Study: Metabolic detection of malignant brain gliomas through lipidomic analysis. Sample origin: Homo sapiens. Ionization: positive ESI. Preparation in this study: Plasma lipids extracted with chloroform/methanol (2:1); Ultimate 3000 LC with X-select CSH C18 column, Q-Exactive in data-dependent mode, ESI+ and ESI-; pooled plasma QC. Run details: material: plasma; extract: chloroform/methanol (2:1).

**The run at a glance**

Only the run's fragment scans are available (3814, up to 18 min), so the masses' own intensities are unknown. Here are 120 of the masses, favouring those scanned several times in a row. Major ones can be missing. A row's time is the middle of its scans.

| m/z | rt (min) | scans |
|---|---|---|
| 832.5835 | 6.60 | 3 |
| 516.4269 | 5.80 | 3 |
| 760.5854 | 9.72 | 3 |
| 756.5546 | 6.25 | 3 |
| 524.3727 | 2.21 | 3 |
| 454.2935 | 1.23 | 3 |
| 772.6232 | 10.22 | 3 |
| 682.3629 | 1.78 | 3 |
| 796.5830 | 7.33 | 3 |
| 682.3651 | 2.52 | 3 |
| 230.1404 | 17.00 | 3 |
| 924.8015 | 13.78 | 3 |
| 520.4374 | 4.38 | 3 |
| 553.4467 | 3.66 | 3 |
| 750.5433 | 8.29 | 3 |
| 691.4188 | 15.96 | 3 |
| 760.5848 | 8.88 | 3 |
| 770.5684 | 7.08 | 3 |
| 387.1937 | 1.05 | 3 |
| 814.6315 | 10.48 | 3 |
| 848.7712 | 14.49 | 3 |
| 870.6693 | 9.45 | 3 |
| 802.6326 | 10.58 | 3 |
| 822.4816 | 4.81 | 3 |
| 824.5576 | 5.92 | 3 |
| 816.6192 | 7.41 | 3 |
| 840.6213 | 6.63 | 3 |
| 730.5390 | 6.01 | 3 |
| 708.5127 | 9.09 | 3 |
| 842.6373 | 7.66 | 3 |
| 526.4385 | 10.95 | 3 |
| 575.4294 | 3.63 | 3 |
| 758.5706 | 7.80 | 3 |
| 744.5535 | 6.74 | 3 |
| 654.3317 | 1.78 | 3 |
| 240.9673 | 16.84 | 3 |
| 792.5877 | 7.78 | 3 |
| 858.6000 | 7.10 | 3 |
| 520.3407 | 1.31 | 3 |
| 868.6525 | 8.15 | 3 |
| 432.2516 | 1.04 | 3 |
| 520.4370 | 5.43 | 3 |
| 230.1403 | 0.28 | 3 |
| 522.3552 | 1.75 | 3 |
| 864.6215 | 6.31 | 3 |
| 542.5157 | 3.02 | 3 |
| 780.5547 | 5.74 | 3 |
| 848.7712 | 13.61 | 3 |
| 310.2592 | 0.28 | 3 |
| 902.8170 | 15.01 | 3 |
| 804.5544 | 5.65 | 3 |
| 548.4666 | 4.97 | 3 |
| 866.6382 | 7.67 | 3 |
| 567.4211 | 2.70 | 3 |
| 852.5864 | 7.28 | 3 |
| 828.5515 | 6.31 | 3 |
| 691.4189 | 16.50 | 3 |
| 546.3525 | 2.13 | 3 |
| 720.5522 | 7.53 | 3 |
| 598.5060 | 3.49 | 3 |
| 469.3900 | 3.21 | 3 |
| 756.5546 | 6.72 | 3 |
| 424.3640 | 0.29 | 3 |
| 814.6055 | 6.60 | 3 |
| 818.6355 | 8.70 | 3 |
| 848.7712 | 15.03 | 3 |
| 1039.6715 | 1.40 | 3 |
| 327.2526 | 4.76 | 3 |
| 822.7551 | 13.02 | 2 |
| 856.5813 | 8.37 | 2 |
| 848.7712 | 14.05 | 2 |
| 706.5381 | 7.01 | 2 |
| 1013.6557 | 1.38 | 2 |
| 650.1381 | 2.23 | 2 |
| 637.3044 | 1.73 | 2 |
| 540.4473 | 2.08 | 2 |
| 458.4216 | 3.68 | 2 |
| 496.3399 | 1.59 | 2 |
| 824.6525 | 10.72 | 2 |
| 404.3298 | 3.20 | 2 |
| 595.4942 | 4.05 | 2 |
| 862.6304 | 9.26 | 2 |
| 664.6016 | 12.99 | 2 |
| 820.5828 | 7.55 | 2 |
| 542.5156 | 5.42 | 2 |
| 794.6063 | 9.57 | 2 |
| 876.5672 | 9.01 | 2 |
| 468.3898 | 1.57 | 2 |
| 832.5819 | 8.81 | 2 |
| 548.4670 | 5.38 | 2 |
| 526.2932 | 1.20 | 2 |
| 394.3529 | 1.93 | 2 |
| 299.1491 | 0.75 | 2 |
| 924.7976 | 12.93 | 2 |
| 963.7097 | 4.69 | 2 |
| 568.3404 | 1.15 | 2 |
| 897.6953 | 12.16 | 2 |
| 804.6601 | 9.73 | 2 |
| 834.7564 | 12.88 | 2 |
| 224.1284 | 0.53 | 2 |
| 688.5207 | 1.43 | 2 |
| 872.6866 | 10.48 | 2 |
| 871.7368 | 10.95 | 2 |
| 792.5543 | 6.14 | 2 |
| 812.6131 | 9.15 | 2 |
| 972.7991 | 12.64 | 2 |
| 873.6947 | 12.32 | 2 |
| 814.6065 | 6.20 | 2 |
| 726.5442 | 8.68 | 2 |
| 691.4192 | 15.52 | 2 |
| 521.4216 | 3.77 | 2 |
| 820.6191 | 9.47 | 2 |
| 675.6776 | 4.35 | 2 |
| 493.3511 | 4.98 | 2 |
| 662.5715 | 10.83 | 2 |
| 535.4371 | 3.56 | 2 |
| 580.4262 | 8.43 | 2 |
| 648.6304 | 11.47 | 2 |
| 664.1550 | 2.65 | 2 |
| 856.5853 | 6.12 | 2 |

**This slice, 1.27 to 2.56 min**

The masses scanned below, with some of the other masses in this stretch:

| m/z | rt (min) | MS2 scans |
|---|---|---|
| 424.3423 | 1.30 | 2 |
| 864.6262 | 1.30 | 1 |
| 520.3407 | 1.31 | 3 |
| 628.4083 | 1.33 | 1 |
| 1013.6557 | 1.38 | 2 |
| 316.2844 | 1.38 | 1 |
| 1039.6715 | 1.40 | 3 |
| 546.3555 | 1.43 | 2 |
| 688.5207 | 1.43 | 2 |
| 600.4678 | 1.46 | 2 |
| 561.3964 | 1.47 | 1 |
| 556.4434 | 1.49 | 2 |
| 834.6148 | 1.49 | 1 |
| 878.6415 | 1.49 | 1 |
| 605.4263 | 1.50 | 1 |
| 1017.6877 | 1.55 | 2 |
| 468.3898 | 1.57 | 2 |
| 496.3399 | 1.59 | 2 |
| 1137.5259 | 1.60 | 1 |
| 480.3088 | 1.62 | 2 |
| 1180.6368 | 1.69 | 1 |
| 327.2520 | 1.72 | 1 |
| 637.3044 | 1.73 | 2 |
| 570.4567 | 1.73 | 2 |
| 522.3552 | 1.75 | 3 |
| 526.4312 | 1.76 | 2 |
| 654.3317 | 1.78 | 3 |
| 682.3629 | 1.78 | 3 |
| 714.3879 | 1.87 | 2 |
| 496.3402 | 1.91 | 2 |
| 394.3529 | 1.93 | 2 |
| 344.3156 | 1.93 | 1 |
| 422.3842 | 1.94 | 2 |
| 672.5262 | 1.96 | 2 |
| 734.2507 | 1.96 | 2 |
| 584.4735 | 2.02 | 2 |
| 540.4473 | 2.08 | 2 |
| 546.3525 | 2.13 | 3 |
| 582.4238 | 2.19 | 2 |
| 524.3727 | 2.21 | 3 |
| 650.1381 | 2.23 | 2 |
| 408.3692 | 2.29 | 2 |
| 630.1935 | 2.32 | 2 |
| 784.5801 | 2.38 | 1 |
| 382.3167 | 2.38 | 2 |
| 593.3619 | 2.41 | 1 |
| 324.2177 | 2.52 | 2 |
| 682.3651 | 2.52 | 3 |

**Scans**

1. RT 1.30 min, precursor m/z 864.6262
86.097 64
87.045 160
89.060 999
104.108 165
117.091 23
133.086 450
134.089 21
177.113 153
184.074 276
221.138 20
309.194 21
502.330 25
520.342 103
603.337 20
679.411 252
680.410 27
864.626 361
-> [M+NH4]+ of C42H86O16; a weak lead is CCCCCCCCCCCCOCCOCCOCCOCCOCCOCCOCCOCCOCCOCCOCCOCCOCCOCCOCCO or something close to it. Confidence 0.50.
Assigned peaks:
- 87.045: C4H7O2+
- 89.060: C4H9O2+
- 133.086: C6H13O3+
- 177.113: C8H17O4+
- 679.411: C30H63O16+ loss of C12H27N
- 864.626: C42H90NO16+ (precursor)

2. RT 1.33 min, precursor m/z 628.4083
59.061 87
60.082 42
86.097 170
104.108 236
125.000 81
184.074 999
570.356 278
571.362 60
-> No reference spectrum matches. No formula scored well. By mass alone: 104.108 C5H14NO+, 86.097 C5H12N+, 59.061 C2H7N2+. Commonly read as 104.108 (choline), though other structures fit.

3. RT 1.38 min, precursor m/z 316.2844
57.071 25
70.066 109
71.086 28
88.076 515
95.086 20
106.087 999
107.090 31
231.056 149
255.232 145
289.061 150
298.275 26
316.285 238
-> Likely N,N-bis(2-hydroxyethyl)tetradecanamide, CCCCCCCCCCCCCC(=O)N(CCO)CCO or a close isomer (C18H37NO3, [M+H]+). Confidence 0.72.
Assigned peaks:
- 70.066: C4H8N+
- 88.076: C4H10NO+
- 106.087: C4H12NO2+
- 255.232: C16H31O2+ loss of C2H7NO
- 316.285: C18H38NO3+ (precursor)

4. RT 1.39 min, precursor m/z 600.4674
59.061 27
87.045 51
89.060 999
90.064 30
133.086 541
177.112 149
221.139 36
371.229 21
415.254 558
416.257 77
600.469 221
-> Likely Polidocanol, CCCCCCCCCCCCOCCOCCOCCOCCOCCOCCOCCOCCOCCO or a close isomer (C30H62O10, [M+NH4]+). Confidence 0.72.
Assigned peaks:
- 87.045: C4H7O2+
- 89.060: C4H9O2+
- 133.086: C6H13O3+
- 177.112: C8H17O4+
- 415.254: C18H39O10+ loss of C12H27N
- 600.469: C30H66NO10+ (precursor)

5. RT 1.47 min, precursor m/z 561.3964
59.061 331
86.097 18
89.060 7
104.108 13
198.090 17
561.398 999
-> Best ion formula, uncertain: C28H58NaO9+. This ion alone may not settle the call.

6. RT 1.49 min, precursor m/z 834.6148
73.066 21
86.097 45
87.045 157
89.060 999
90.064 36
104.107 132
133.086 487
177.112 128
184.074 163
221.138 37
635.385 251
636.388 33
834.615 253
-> [M+NH4]+ of C41H84O15; a weak lead is CCCCCCCCCCCCCOCCOCCOCCOCCOCCOCCOCCOCCOCCOCCOCCOCCOCCOCCO or something close to it. Confidence 0.64.
Assigned peaks:
- 87.045: C4H7O2+
- 89.060: C4H9O2+
- 133.086: C6H13O3+
- 177.112: C8H17O4+
- 635.385: C28H59O15+ loss of C13H29N
- 834.615: C41H88NO15+ (precursor)

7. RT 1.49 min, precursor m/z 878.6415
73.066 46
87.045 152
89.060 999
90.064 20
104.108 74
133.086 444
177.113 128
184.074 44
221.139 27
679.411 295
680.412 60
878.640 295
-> Best ion formula, uncertain: C43H92NO16+. Confidence 0.62.
Structure candidates for C43H88O16 [M+NH4]+, most likely first:
- CCCCCCCCCCCCCOCCOCCOCCOCCOCCOCCOCCOCCOCCOCCOCCOCCOCCOCCOCCO (34%)
- other (66%)
Assigned peaks:
- 73.066: C4H9O+
- 87.045: C4H7O2+
- 89.060: C4H9O2+
- 133.086: C6H13O3+
- 177.113: C8H17O4+
- 679.411: C30H63O16+ loss of C13H29N
- 878.640: C43H92NO16+ (precursor)

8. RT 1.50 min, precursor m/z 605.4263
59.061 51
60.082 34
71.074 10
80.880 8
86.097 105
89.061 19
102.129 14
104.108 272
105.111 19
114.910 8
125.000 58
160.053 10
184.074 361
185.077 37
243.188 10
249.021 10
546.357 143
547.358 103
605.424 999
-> Appears at about the same time as scan 4, and the two masses fit one molecule, C30H62O10, as [M+NH4]+ there and [M+Na]+ here. Without that clue: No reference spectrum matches. No formula scored well. Losses from the precursor: C3H9N to 546.357. By mass alone: 104.108 C5H14NO+, 89.061 C4H9O2+, 86.097 C5H12N+, 60.082 C3H10N+, 59.061 C2H7N2+. Commonly read as 104.108 (choline), though other structures fit.

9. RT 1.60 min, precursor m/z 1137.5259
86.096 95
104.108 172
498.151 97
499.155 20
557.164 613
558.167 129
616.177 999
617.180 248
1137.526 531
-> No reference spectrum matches. No formula scored well. By mass alone: 104.108 C5H14NO+, 86.096 C5H12N+. Commonly read as 104.108 (choline), though other structures fit.

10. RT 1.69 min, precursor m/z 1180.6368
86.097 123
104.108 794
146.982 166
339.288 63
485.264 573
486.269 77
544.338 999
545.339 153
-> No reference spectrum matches. No formula scored well. By mass alone: 104.108 C5H14NO+, 86.097 C5H12N+. Commonly read as 104.108 (choline), though other structures fit.

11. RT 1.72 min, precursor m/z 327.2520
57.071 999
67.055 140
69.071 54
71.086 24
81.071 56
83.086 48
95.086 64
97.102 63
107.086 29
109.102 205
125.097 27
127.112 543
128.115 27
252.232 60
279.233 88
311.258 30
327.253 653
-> Best ion formula, uncertain: C19H35O4+.
Assigned peaks:
- 57.071: C4H9+
- 67.055: C5H7+
- 69.071: C5H9+
- 81.071: C6H9+
- 83.086: C6H11+
- 95.086: C7H11+
- 97.102: C7H13+
- 109.102: C8H13+
- 127.112: C8H15O+
- 279.233: C18H31O2+ loss of CH4O2
- 327.253: C19H35O4+ (precursor)

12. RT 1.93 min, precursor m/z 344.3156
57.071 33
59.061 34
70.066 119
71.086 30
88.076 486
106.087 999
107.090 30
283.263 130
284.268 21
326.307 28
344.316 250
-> Likely N,N-bis(2-hydroxyethyl)hexadecanamide, CCCCCCCCCCCCCCCC(=O)N(CCO)CCO or a close isomer (C20H41NO3, [M+H]+). Confidence 0.78. Class: Fatty Acyls.
Assigned peaks:
- 70.066: C4H8N+
- 88.076: C4H10NO+
- 106.087: C4H12NO2+
- 283.263: C18H35O2+ loss of C2H7NO
- 344.316: C20H42NO3+ (precursor)

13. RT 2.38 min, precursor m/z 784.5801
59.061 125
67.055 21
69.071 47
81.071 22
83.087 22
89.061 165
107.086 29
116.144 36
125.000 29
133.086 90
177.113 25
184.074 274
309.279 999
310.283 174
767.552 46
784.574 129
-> Ion C40H82NO13+, likely [M+NH4]+ of C40H78O13; structure open. This scan alone may not settle the call. Confidence 0.72.
Structure candidates for C40H78O13 [M+NH4]+, most likely first:
- CCCCCCCCC=CCCCCCCCC(=O)OCCOCCOCCOCCOCCOCCOCCOCCOCCOCCOCCO (in silico) (14%)
- other (86%)
Assigned peaks:
- 69.071: C5H9+
- 89.061: C4H9O2+
- 133.086: C6H13O3+
- 309.279: C20H37O2+
- 767.552: C40H79O13+ loss of NH3
- 784.574: C40H82NO13+ (precursor)

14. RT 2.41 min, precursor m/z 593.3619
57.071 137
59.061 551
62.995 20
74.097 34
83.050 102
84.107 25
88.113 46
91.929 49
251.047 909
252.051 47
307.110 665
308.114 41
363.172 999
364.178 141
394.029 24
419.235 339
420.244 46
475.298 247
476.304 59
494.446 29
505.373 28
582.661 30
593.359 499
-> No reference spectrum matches. No formula scored well. By mass alone: 83.050 C5H7O+, 59.061 C2H7N2+, 57.071 C4H9+.

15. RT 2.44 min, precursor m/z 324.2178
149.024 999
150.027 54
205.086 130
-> [M+NH4]+ of C18H26O4; a weak lead is 2-O-(3-methylbutyl) 1-O-pentyl benzene-1,2-dicarboxylate, CCCCCOC(=O)c1ccccc1C(=O)OCCC(C)C or something close to it. Confidence 0.51.
Assigned peaks:
- 149.024: C8H5O3+

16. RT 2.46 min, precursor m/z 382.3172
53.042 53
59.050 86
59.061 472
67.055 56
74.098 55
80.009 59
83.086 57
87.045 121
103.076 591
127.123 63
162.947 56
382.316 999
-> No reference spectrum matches. Ranked ion formulas (unconfirmed): C20H40N5O2+, score 0.30. By mass alone: 127.123 C7H15N2+, 87.045 C4H7O2+, 83.086 C6H11+, 74.098 C4H12N+, 67.055 C5H7+, 59.061 C2H7N2+, 59.050 C3H7O+.

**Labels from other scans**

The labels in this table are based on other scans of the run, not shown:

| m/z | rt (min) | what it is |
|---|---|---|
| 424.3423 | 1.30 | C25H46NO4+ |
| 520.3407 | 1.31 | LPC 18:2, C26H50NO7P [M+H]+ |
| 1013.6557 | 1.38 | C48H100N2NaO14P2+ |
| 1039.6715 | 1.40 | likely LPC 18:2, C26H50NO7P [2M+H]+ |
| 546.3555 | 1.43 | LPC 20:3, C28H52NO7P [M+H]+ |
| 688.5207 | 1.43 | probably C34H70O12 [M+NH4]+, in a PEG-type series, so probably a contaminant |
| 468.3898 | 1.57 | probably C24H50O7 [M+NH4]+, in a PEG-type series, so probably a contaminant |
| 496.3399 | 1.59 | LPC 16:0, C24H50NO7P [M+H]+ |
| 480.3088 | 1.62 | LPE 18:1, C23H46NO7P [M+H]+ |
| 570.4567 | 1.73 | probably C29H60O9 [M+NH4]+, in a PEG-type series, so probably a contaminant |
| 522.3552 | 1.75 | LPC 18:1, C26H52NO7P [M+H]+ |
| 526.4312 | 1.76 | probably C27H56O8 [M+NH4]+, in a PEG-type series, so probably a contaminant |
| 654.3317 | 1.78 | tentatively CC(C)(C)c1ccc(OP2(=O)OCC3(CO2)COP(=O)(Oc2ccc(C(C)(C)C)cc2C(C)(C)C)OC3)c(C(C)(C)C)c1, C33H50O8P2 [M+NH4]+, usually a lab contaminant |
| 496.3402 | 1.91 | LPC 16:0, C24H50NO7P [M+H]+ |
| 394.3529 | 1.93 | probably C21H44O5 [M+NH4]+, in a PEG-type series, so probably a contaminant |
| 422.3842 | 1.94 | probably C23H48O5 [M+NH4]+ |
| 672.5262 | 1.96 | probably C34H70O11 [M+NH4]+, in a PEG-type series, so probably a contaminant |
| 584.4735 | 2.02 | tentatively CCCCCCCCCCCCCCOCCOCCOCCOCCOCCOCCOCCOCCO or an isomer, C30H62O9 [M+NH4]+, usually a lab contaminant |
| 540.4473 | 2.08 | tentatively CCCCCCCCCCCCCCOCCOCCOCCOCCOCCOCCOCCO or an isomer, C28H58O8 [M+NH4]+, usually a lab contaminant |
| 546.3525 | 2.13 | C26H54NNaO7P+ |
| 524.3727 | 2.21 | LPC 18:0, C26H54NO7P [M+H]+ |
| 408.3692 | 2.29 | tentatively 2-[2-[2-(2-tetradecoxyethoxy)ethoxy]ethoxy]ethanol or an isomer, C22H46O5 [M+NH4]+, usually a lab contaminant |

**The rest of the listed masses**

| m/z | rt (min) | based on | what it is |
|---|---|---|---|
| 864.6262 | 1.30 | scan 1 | tentatively CCCCCCCCCCCCOCCOCCOCCOCCOCCOCCOCCOCCOCCOCCOCCOCCOCCOCCOCCO or an isomer, C42H86O16 [M+NH4]+, usually a lab contaminant |
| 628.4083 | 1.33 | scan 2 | unknown |
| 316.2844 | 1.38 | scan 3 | likely N,N-bis(2-hydroxyethyl)tetradecanamide or an isomer, C18H37NO3 [M+H]+, usually a lab contaminant |
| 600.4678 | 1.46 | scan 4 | likely Polidocanol or an isomer, C30H62O10 [M+NH4]+, usually a lab contaminant |
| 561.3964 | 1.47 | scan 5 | tentatively C28H58NaO9+ |
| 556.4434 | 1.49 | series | probably an ethoxylated polymer, one of a series 44.026 Da apart in neutral mass |
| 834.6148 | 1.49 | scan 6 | tentatively CCCCCCCCCCCCCOCCOCCOCCOCCOCCOCCOCCOCCOCCOCCOCCOCCOCCOCCO or an isomer, C41H84O15 [M+NH4]+, usually a lab contaminant |
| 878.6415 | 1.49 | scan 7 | tentatively C43H92NO16+ |
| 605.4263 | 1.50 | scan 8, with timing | probably [M+Na]+ of the molecule that gives 600.4678 (likely Polidocanol or an isomer), usually a lab contaminant |
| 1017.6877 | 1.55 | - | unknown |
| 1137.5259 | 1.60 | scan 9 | unknown |
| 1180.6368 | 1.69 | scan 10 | unknown |
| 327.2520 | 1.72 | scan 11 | tentatively C19H35O4+ |
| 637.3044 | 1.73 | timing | probably [M+H]+ of the molecule that gives 654.3317 (C33H50O8P2), usually a lab contaminant |
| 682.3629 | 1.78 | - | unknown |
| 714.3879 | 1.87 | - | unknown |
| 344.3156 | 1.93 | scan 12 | likely N,N-bis(2-hydroxyethyl)hexadecanamide or an isomer, C20H41NO3 [M+H]+, usually a lab contaminant |
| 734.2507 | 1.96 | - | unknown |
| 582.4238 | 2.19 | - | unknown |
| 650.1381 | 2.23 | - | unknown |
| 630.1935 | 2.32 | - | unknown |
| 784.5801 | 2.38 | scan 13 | probably C40H78O13 [M+NH4]+ |
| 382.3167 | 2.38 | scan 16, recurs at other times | unknown (perhaps background, or a peak's tail) |
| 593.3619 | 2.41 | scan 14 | unknown |
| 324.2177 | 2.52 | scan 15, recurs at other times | tentatively 2-O-(3-methylbutyl) 1-O-pentyl benzene-1,2-dicarboxylate or an isomer, C18H26O4 [M+NH4]+, usually a lab contaminant (perhaps background, or a peak's tail) |
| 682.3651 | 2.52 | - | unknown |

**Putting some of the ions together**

- At 1.46 min, 2 masses probably come from one molecule, likely Polidocanol or an isomer (C30H62O10), usually a lab contaminant: 600.4678 [M+NH4]+ and 605.4263 [M+Na]+.
- At 1.78 min, 2 masses probably come from one molecule, tentatively CC(C)(C)c1ccc(OP2(=O)OCC3(CO2)COP(=O)(Oc2ccc(C(C)(C)C)cc2C(C)(C)C)OC3)c(C(C)(C)C)c1 (C33H50O8P2), usually a lab contaminant: 654.3317 [M+NH4]+ and 637.3044 [M+H]+.